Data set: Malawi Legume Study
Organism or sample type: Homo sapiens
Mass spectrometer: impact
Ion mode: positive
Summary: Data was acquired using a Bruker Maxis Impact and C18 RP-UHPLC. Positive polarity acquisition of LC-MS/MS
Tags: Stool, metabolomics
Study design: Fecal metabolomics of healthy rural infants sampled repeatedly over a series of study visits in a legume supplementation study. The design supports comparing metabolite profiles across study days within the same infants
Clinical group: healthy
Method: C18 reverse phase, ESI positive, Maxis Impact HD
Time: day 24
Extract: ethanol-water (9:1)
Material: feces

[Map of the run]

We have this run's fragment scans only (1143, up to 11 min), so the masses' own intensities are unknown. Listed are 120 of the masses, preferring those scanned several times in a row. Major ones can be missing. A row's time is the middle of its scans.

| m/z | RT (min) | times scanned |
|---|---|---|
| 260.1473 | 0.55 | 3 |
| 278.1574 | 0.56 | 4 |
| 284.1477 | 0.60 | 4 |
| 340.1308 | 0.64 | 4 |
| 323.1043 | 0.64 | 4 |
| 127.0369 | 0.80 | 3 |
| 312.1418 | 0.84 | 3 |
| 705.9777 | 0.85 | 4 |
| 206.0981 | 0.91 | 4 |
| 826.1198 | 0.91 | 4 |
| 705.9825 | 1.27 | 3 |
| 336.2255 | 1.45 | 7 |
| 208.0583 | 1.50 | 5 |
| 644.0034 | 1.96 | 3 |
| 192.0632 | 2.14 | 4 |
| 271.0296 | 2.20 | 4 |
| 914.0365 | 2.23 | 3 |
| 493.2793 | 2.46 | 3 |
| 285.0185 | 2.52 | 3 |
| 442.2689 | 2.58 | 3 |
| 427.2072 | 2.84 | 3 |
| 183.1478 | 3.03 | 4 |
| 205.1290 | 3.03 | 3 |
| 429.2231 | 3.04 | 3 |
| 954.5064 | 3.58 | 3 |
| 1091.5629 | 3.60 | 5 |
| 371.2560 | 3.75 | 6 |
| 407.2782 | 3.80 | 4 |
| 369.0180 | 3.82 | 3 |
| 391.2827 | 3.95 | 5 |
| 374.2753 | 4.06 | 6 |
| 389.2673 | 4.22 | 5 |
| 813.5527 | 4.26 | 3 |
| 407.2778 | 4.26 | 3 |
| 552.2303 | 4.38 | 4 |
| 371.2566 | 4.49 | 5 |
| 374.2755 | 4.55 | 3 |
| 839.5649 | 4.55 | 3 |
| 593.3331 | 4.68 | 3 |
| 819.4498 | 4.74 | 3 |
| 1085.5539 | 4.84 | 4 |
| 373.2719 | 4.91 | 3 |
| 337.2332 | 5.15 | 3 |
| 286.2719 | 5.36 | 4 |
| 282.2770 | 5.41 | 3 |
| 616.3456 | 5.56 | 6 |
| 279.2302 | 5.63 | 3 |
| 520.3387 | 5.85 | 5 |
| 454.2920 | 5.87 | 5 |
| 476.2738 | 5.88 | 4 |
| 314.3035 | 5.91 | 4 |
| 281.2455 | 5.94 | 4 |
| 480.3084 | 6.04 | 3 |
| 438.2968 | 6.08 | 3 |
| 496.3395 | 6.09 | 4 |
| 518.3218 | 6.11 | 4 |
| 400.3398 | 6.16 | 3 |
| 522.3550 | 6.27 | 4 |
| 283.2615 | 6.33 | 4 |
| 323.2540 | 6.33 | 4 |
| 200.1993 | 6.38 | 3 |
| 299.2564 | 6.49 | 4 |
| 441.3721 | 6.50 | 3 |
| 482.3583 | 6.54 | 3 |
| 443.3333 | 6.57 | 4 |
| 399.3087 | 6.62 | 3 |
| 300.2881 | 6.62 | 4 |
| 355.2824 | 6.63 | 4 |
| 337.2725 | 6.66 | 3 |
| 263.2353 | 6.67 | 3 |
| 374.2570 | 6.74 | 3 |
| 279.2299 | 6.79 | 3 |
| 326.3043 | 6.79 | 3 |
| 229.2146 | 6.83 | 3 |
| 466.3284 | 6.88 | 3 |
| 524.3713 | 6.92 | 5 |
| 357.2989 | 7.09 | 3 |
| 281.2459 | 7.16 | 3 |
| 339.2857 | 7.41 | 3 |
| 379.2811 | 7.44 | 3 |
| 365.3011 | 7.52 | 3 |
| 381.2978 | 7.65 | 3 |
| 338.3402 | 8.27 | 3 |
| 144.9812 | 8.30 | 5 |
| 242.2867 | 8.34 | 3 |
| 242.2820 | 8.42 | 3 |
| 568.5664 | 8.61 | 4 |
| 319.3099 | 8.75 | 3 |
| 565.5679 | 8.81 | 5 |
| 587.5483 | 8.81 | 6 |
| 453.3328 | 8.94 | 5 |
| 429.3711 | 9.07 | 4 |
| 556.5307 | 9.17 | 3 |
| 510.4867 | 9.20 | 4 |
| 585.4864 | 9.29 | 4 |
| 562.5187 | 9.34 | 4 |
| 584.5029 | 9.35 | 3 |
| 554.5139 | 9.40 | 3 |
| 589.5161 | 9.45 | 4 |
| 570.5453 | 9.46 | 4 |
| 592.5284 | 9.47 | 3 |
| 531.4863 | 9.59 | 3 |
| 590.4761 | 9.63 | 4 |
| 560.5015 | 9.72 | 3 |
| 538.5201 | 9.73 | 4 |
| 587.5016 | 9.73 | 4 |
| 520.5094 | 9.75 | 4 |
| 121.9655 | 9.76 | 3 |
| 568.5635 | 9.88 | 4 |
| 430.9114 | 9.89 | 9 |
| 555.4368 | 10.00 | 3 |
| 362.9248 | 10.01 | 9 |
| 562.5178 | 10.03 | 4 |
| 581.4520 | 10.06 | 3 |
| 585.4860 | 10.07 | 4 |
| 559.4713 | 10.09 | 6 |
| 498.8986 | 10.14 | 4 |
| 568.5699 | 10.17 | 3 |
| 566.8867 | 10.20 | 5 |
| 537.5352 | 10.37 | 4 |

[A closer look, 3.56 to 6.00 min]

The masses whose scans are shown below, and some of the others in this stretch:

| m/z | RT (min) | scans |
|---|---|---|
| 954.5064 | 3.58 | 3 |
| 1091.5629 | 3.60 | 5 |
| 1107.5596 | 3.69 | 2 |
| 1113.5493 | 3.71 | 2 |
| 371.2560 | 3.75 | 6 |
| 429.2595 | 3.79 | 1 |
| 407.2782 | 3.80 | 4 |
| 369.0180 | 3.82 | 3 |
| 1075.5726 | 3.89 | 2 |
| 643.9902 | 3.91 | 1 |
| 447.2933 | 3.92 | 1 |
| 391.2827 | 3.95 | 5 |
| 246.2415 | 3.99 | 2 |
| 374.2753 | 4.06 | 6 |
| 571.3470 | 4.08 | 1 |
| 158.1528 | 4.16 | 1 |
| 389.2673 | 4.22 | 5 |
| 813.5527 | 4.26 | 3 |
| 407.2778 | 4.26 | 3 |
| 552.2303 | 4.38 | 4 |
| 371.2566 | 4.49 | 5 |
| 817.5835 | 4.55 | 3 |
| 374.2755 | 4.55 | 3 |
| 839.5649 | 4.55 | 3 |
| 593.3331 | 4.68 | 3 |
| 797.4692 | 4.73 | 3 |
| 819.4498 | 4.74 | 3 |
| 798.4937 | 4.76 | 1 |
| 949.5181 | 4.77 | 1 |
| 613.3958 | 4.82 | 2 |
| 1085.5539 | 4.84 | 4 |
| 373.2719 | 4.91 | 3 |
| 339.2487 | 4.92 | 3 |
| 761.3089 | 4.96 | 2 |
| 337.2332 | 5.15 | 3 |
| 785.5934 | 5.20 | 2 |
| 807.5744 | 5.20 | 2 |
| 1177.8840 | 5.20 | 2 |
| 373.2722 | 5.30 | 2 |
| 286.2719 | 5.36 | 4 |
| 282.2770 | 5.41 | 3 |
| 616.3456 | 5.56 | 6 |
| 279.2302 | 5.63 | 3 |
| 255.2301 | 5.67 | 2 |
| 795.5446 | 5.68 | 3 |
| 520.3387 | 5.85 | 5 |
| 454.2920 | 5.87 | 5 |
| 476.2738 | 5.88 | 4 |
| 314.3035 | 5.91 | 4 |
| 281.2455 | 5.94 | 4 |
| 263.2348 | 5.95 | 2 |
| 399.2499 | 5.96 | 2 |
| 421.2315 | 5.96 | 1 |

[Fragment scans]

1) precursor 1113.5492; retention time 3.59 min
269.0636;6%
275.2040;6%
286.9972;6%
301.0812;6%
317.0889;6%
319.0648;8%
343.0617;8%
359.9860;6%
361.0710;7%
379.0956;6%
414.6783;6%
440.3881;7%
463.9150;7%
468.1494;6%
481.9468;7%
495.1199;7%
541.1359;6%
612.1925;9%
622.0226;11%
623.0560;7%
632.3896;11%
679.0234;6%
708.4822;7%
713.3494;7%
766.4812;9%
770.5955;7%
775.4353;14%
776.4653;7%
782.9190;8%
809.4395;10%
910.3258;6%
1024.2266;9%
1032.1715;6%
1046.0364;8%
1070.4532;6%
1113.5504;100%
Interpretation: Ion formula probably C53H86NaO23+. A better scan would help confirm this. Estimated probability 0.72.

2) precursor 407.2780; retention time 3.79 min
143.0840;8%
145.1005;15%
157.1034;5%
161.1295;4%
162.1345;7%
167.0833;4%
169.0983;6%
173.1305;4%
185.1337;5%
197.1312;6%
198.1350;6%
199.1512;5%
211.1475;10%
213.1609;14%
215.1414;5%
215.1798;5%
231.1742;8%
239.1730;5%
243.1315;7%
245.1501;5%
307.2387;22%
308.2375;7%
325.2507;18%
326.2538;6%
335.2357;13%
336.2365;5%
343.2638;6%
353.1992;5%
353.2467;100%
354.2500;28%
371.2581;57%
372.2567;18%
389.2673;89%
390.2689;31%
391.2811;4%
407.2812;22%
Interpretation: The precursor loses H2O (water) to 389.2673, H4O2 (two waters) to 371.2581. C24H38O5, [M+H]+: 3-alpha-7-beta-12-keto or an isomer (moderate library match). CC(CCC(=O)O)C1CCC2C3C(O)CC4CC(O)CCC4(C)C3CC(=O)C12C The isomer 7-Ketodeoxycholic acid (CC(CCC(=O)O)C1CCC2C3C(=O)CC4CC(O)CCC4(C)C3CC(O)C12C) fits about as well. (Steroids and steroid derivatives)

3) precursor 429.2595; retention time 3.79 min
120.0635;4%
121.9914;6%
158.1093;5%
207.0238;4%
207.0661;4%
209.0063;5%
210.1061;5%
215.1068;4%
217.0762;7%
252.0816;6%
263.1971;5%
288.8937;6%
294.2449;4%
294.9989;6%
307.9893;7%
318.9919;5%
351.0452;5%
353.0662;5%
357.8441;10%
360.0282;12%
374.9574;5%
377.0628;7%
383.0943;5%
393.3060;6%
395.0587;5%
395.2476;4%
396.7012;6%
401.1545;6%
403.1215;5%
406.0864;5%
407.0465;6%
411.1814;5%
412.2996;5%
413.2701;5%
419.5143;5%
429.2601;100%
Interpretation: Elutes with scan 2, and the two masses fit one molecule, C24H38O5, as [M+H]+ there and [M+Na]+ here. The ion is then C24H38NaO5+.

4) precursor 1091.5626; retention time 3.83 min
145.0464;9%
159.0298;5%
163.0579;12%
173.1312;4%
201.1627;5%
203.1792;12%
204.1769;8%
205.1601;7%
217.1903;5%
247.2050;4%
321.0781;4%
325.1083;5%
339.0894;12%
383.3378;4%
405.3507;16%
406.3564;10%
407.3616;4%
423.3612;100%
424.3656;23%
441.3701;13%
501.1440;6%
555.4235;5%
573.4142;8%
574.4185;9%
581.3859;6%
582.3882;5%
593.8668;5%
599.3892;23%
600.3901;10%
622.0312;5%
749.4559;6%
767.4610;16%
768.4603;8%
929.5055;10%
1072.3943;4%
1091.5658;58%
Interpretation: Mass differences fit C12H20O10 to 767.4610. Fragment formulas: 441.3701 C30H49O2+, 423.3612 C30H47O+, 405.3507 C30H45+, 203.1792 C15H23+. Tentatively CC1(C)CC2C3=CCC4C5(C)CCC(OC6OC(C(=O)O)C(O)C(O)C6OC6OC(CO)C(O)C(O)C6OC6OC(CO)C(O)C(O)C6O)C(C)(CO)C5CCC4(C)C3(C)CCC2(C)CC1OC1OCC(O)C(O)C1O or a related isomer (C53H86O23, [M+H]+). Estimated probability 0.57.

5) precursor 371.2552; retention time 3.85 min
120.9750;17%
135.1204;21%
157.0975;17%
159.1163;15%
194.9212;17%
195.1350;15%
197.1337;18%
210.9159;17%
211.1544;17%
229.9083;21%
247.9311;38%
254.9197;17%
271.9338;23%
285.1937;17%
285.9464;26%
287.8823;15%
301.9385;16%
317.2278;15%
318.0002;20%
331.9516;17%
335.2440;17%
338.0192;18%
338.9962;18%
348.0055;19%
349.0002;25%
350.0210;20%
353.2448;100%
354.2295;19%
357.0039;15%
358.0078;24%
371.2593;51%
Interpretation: Mass differences fit H2O to 353.2448, 3 H2O to 317.2278. Ion formula C24H35O3+; adduct and structure open. A better scan would help confirm this. Some main peaks are unassigned, so the spectrum may be mixed.

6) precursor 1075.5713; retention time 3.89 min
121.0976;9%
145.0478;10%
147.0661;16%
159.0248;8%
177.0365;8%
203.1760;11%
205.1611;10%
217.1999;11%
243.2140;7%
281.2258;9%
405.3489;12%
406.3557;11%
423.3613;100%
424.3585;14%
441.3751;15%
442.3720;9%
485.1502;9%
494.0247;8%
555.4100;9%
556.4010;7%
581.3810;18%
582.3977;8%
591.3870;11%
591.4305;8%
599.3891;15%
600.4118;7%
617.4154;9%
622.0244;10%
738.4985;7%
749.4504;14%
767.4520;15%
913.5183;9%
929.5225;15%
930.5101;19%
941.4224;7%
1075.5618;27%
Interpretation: Mass differences fit C6H10O4 to 929.5225. Peaks explained: 767.4520 C41H67O13+, 441.3751 C30H49O2+, 423.3613 C30H47O+, 147.0661 C6H11O4+. Tentatively CC1OC(OC2CC(C)(C)CC3C4=CCC5C6(C)CCC(OC7OC(C(=O)O)C(O)C(O)C7OC7OC(CO)C(O)C(O)C7OC7OCC(O)C(O)C7O)C(C)(CO)C6CCC5(C)C4(C)CCC23C)C(O)C(O)C1O or a related isomer (C53H86O22, [M+H]+). Estimated probability 0.58.
Chance of each structure for C53H86O22 [M+H]+: CC1OC(OC2CC(C)(C)CC3C4=CCC5C6(C)CCC(OC7OC(C(=O)O)C(O)C(O)C7OC7OC(CO)C(O)C(O)C7OC7OCC(O)C(O)C7O)C(C)(CO)C6CCC5(C)C4(C)CCC23C)C(O)C(O)C1O, p=0.10; CC1OC(OC2C(OC3C(OC4CCC5(C)C(CCC6(C)C5CC=C5C7CC(C)(C)CC(O)C7(C)CCC56C)C4(C)CO)OC(C(=O)O)C(O)C3O)OC(CO)C(O)C2OC2OCC(O)C(O)C2O)C(O)C(O)C1O, p=0.04; other, p=0.86

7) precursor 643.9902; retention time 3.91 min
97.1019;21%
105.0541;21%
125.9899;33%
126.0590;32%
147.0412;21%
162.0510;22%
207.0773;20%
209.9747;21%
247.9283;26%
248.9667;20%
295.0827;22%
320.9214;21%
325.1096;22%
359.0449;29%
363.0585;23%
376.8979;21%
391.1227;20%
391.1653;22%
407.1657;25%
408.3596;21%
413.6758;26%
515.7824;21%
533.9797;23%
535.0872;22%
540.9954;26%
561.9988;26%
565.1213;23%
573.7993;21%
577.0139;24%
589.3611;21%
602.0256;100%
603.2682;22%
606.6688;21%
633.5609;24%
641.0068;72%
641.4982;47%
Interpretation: Low-mass fragments fit 105.0541 C4H9O3+, 97.1019 C7H13+. No confident formula. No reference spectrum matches.

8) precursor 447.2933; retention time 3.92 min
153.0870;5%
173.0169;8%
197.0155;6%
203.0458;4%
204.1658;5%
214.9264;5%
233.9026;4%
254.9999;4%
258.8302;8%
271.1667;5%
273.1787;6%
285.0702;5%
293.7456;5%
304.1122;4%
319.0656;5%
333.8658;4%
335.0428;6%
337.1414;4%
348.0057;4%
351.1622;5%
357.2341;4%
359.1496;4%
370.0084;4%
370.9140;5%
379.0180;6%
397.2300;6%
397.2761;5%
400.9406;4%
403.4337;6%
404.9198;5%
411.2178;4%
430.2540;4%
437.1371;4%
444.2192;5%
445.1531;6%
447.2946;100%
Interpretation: Ion formula probably C21H44NaO8+. This ion alone may not settle the call.

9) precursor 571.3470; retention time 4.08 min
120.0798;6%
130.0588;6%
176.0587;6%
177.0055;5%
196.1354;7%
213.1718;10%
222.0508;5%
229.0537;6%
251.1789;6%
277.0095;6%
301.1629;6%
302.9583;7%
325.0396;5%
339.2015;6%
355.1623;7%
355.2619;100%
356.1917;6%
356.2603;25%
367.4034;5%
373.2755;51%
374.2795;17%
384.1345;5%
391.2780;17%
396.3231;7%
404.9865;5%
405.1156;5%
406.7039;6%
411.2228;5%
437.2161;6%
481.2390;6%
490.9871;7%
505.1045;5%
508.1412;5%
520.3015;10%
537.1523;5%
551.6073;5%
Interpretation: Ion formula probably C30H51O10+. Some main peaks are unassigned, so the spectrum may be mixed.

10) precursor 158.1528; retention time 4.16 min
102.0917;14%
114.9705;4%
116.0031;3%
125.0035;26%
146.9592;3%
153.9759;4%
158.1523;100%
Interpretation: Mass differences fit C4H8 to 102.0917. Ion formula probably C9H20NO+.

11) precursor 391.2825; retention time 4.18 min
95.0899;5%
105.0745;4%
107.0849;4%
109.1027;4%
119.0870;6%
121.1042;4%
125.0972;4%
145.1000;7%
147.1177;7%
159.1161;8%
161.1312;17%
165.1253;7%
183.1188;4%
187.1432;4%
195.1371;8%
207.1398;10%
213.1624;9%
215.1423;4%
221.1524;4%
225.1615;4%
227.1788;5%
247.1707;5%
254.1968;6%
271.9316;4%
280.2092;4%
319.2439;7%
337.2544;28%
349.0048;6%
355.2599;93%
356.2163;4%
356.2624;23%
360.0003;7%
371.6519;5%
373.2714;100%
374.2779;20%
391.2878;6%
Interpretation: Mass differences fit H2O to 373.2714, 3 H2O to 337.2544. Tentatively 3a,7k-chenodeoxy-cholic-acid, CC(CCC(=O)O)C1CCC2C3C(=O)CC4CC(O)CCC4(C)C3CCC12C or a related isomer (C24H38O4, [M+H]+). Estimated probability 0.65. Likely class: Steroids and steroid derivatives.
Chance of each structure: 3a,7k-chenodeoxy-cholic-acid, CC(CCC(=O)O)C1CCC2C3C(=O)CC4CC(O)CCC4(C)C3CCC12C as [M+H]+, p=0.29; 3beta-Hydroxy-11-oxo-5beta-cholan-24-oic Acid, CC(CCC(=O)O)C1CCC2C3CCC4CC(O)CCC4(C)C3C(=O)CC12C as [M+H]+, p=0.09; CC(CCC(=O)O)C1CCC2C3CC(=O)C4CC(O)CCC4(C)C3CCC12C as [M+H]+, p=0.08; 6a,12a-Dihydroxylithocholic acid, CC(CCC(=O)O)C1CCC2C3CC(O)C4CC(O)CCC4(C)C3CC(O)C12C as [M+H-H2O]+, p=0.05; CC(CCC(=O)O)C1CCC2C3CCC4CCCCC4(C)C3C(=O)C(O)C12C as [M+H]+, p=0.03; other, p=0.46

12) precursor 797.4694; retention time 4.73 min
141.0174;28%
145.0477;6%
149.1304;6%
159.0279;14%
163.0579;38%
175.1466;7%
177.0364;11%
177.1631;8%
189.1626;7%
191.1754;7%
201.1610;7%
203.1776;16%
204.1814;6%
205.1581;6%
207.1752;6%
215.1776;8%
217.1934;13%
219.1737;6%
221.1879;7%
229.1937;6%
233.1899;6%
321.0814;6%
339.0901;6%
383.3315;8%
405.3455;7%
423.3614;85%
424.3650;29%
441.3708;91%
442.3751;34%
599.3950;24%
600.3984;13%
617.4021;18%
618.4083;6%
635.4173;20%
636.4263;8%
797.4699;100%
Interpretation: Mass differences fit C6H10O5 to 635.4173. Fragments: 635.4173 C36H59O9+, 441.3708 C30H49O2+, 423.3614 C30H47O+, 141.0174 C6H5O4+. Tentatively Soyasaponin III, CC1(C)CC(O)C2(C)CCC3(C)C(=CCC4C5(C)CCC(OC6OC(C(=O)O)C(O)C(O)C6OC6OC(CO)C(O)C(O)C6O)C(C)(CO)C5CCC43C)C2C1 or a related isomer (C42H68O14, [M+H]+). Estimated probability 0.67. Likely class: Prenol lipids.

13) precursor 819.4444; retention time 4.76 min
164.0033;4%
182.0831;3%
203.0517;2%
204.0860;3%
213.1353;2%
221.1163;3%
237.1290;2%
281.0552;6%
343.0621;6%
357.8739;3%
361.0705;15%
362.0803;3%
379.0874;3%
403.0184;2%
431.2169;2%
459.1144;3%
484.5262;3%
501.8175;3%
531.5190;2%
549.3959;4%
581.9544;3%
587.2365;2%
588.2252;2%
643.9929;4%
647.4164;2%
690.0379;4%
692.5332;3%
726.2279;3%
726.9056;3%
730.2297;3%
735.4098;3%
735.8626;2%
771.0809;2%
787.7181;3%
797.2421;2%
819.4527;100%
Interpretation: Appears at about the same time as scan 12, and the two masses fit one molecule, C42H68O14, as [M+H]+ there and [M+Na]+ here. So this ion is probably C42H68NaO14+.

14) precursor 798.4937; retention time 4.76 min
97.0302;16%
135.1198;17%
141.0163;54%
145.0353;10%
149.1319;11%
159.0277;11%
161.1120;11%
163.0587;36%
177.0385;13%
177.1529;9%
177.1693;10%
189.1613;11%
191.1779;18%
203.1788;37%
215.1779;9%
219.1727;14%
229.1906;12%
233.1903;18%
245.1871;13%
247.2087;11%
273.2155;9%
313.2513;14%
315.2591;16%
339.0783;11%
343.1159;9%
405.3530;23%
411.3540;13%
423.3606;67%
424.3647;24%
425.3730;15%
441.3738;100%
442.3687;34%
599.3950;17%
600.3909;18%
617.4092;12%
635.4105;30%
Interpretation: Ion formula probably C42H72NO13+. Estimated probability 0.71.

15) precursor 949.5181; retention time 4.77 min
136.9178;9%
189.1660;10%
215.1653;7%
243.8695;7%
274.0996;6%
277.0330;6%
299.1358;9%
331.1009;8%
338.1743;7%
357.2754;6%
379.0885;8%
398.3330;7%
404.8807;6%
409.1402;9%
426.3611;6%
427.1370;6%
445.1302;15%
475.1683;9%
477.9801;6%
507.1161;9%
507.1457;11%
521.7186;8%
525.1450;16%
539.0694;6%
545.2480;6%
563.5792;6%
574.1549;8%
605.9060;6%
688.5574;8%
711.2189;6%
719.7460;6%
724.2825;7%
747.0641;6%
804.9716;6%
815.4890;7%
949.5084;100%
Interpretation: Tentatively CC1OC(OC2C(OC3C(OC4CCC5(C)C(CCC6(C)C5CC=C5C7CC(C)(C)CC(O)C7(C)CCC56C)C4(C)C)OC(C(=O)O)C(O)C3O)OC(CO)C(O)C2O)C(O)C(O)C1O or a related isomer (C48H78O17, [M+Na]+). A better scan would help confirm this. Estimated probability 0.64.
Chance of each structure for C48H78O17 [M+Na]+: CC1OC(OC2C(OC3C(OC4CCC5(C)C(CCC6(C)C5CC=C5C7CC(C)(C)CC(O)C7(C)CCC56C)C4(C)C)OC(C(=O)O)C(O)C3O)OC(CO)C(O)C2O)C(O)C(O)C1O, p=0.27; COC(=O)C12CCC(C)(C)CC1C1=CCC3C4(C)CCC(OC5OCC(OC6OC(CO)C(O)C(O)C6O)C(O)C5OC5OC(C)C(O)C(O)C5O)C(C)(CO)C4CCC3(C)C1(C)CC2, p=0.03; COC(=O)C12CCC(C)(C)CC1C1=CCC3C4(C)CCC(OC5OC(CO)C(OC6OCC(O)C(O)C6O)C(O)C5OC5OC(C)C(O)C(O)C5O)C(C)(C)C4CCC3(C)C1(C)CC2O, p=0.03; CC1OC(OC2C(O)C(CO)OC(OC3CCC4(C)C(CCC5(C)C4CC=C4C6CC(C)(C)CCC6(C(=O)OC6OC(CO)C(O)C(O)C6O)CCC45C)C3(C)C)C2O)C(O)C(O)C1O, p=0.03; other, p=0.64

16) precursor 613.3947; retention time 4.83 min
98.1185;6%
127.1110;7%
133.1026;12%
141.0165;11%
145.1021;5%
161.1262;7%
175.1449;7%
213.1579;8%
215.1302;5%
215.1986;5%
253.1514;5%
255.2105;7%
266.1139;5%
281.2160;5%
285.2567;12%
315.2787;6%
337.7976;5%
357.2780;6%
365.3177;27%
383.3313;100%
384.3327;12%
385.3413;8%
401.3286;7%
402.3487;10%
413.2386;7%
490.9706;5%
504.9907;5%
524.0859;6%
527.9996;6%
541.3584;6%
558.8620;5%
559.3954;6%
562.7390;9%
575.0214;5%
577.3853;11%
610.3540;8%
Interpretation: Likely formula C33H56O10 ([M+H]+, ion C33H57O10+). Estimated probability 0.74.
Chance of each structure for C33H56O10 [M+H]+: cholestane-3,7,12,25-tetrol-3-glucuronide, CC(CCCC(C)(C)O)C1CCC2C3C(O)CC4CC(OC5OC(C(=O)O)C(O)C(O)C5O)CCC4(C)C3CC(O)C12C, p=0.35; other, p=0.65

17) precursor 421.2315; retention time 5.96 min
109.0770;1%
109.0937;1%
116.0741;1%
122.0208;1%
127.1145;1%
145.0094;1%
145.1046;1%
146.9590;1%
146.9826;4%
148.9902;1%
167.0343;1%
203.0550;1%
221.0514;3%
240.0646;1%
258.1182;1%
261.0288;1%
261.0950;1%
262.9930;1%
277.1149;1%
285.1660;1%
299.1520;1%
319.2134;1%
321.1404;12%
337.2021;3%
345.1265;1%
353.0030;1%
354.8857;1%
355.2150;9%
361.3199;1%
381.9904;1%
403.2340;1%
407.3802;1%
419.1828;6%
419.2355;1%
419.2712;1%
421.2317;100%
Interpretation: Tentatively Tri(butoxyethyl)phosphate, CCCCOCCOP(=O)(OCCOCCCC)OCCOCCCC (C18H39O7P, [M+Na]+).

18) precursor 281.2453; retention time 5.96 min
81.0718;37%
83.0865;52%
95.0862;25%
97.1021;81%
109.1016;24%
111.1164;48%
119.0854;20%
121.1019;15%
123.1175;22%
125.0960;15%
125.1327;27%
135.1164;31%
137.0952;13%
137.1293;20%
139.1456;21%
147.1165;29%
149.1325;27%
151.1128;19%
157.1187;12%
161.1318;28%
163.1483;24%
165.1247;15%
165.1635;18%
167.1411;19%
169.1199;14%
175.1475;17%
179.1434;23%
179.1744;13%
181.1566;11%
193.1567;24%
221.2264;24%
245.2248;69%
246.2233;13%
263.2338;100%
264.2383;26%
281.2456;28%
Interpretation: Mass differences fit H2O to 263.2338, 2 H2O to 245.2248, C2H4O2 to 221.2264. Fragments: 245.2248 C18H29+, 147.1165 C11H15+, 135.1164 C10H15+, 111.1164 C8H15+, 97.1021 C7H13+, 83.0865 C6H11+. Likely formula C18H32O2 ([M+H]+, ion C18H33O2+). Estimated probability 0.83. Likely class: Fatty Acyls.

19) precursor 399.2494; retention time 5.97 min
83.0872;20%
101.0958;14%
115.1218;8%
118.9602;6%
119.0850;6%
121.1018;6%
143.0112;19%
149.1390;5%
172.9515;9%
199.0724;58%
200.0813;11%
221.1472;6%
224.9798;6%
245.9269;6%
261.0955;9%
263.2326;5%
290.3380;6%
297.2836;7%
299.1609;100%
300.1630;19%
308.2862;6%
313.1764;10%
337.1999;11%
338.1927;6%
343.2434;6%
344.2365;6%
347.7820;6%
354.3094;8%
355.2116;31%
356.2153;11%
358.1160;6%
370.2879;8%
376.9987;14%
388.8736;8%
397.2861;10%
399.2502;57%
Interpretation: Elutes with scan 17, and the two masses fit one molecule, C18H39O7P, as [M+Na]+ there and [M+H]+ here. Peaks explained: 299.1609 C12H28O6P+, 199.0724 C6H16O5P+. Tentatively Tri(butoxyethyl)phosphate, CCCCOCCOP(=O)(OCCOCCCC)OCCOCCCC or a related isomer (C18H39O7P, [M+H]+). Estimated probability 0.64. Likely class: Organic phosphoric acids and derivatives.
Chance of each structure for C18H39O7P [M+H]+: Tri(butoxyethyl)phosphate, CCCCOC(C)OP(=O)(OC(C)OCCCC)OC(C)OCCCC, p=0.46; tris[1-(2-methylpropoxy)ethyl] phosphate, CC(C)COC(C)OP(=O)(OC(C)OCC(C)C)OC(C)OCC(C)C, p=0.05; other, p=0.49

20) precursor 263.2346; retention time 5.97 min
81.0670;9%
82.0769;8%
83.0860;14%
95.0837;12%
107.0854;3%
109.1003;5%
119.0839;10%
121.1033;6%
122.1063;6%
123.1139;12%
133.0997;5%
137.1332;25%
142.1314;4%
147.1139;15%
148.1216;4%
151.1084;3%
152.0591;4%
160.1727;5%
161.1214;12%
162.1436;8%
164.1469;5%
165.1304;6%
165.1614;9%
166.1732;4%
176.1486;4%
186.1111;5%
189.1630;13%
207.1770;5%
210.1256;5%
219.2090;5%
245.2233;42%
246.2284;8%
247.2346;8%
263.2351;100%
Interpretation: Mass differences fit H2O to 245.2233. Ion formula C18H31O+; adduct and structure open.

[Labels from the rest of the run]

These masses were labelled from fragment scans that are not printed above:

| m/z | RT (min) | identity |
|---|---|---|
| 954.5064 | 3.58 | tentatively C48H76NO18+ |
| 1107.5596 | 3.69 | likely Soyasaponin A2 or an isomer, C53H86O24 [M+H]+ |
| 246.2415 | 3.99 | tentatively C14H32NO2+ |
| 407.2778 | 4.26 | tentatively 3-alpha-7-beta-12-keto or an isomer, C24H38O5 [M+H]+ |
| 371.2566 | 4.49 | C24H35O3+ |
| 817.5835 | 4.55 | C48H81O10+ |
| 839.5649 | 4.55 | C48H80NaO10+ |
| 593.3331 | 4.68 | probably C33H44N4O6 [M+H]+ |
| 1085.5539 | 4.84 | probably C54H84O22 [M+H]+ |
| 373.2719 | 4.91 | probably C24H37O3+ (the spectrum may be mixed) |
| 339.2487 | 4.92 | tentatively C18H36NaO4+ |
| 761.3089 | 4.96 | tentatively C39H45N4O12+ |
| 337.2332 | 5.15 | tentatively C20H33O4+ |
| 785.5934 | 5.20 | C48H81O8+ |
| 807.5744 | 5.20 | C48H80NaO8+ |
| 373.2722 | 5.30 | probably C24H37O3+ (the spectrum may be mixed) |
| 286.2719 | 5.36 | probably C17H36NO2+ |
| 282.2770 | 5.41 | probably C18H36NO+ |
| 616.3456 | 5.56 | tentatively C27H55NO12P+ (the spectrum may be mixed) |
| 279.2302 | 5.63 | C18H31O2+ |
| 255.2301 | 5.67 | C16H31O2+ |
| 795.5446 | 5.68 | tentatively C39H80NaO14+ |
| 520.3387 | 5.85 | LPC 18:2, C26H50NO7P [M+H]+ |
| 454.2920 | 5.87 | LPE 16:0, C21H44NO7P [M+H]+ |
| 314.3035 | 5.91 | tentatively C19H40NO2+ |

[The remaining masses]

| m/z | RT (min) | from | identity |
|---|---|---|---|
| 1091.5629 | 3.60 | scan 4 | tentatively CC1(C)CC2C3=CCC4C5(C)CCC(OC6OC(C(=O)O)C(O)C(O)C6OC6OC(CO)C(O)C(O)C6OC6OC(CO)C(O)C(O)C6O)C(C)(CO)C5CCC4(C)C3(C)CCC2(C)CC1OC1OCC(O)C(O)C1O or an isomer, C53H86O23 [M+H]+ |
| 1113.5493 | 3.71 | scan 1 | tentatively C53H86NaO23+ |
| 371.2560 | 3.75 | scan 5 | probably C24H35O3+ (the spectrum may be mixed) |
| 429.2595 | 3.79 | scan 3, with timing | probably [M+Na]+ of the molecule that gives 407.2782 (tentatively 3-alpha-7-beta-12-keto or an isomer) |
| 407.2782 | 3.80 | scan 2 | tentatively 3-alpha-7-beta-12-keto or an isomer, C24H38O5 [M+H]+ |
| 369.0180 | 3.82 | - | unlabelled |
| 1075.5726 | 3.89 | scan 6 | tentatively CC1OC(OC2CC(C)(C)CC3C4=CCC5C6(C)CCC(OC7OC(C(=O)O)C(O)C(O)C7OC7OC(CO)C(O)C(O)C7OC7OCC(O)C(O)C7O)C(C)(CO)C6CCC5(C)C4(C)CCC23C)C(O)C(O)C1O or an isomer, C53H86O22 [M+H]+ |
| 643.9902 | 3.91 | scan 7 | unlabelled |
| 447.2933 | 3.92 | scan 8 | tentatively C21H44NaO8+ |
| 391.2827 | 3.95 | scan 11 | tentatively 3a,7k-chenodeoxy-cholic-acid or an isomer, C24H38O4 [M+H]+ |
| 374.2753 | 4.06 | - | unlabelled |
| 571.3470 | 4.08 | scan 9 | tentatively C30H51O10+ (the spectrum may be mixed) |
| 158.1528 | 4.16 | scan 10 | tentatively C9H20NO+ |
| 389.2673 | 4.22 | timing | probably [M+H-H2O]+ of the molecule that gives 407.2778 (tentatively 3-alpha-7-beta-12-keto or an isomer) |
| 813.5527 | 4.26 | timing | probably [2M+H]+ of the molecule that gives 407.2778 (tentatively 3-alpha-7-beta-12-keto or an isomer) |
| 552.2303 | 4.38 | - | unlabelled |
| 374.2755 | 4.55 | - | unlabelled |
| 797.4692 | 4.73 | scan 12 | tentatively Soyasaponin III or an isomer, C42H68O14 [M+H]+ |
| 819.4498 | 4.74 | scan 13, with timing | probably [M+Na]+ of the molecule that gives 797.4692 (tentatively Soyasaponin III or an isomer) |
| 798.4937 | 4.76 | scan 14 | tentatively C42H72NO13+ |
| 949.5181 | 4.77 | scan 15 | tentatively CC1OC(OC2C(OC3C(OC4CCC5(C)C(CCC6(C)C5CC=C5C7CC(C)(C)CC(O)C7(C)CCC56C)C4(C)C)OC(C(=O)O)C(O)C3O)OC(CO)C(O)C2O)C(O)C(O)C1O or an isomer, C48H78O17 [M+Na]+ |
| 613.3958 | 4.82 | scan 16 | probably C33H56O10 [M+H]+ |
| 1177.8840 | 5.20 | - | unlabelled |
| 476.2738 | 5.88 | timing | probably [M+Na]+ of the molecule that gives 454.2920 (LPE 16:0) |
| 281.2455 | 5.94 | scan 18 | probably C18H32O2 [M+H]+ |
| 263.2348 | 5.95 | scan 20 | probably C18H31O+ |
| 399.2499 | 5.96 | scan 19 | tentatively Tri(butoxyethyl)phosphate or an isomer, C18H39O7P [M+H]+, usually a lab contaminant |
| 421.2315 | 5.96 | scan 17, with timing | probably [M+Na]+ of the molecule that gives 399.2499 (tentatively Tri(butoxyethyl)phosphate or an isomer), usually a lab contaminant |

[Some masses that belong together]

- At 3.80 min, 2 masses probably come from one molecule, tentatively 3-alpha-7-beta-12-keto or an isomer (C24H38O5): 407.2782 [M+H]+ and 429.2595 [M+Na]+.
- At 4.26 min, 3 masses probably come from one molecule, tentatively 3-alpha-7-beta-12-keto or an isomer (C24H38O5): 407.2778 [M+H]+, 389.2673 [M+H-H2O]+ and 813.5527 [2M+H]+.
- At 4.73 min, 2 masses probably come from one molecule, tentatively Soyasaponin III or an isomer (C42H68O14): 797.4692 [M+H]+ and 819.4498 [M+Na]+.
- At 5.87 min, 2 masses probably come from one molecule, LPE 16:0 (C21H44NO7P): 454.2920 [M+H]+ and 476.2738 [M+Na]+.
- At 5.96 min, 2 masses probably come from one molecule, tentatively Tri(butoxyethyl)phosphate or an isomer (C18H39O7P), usually a lab contaminant: 399.2499 [M+H]+ and 421.2315 [M+Na]+.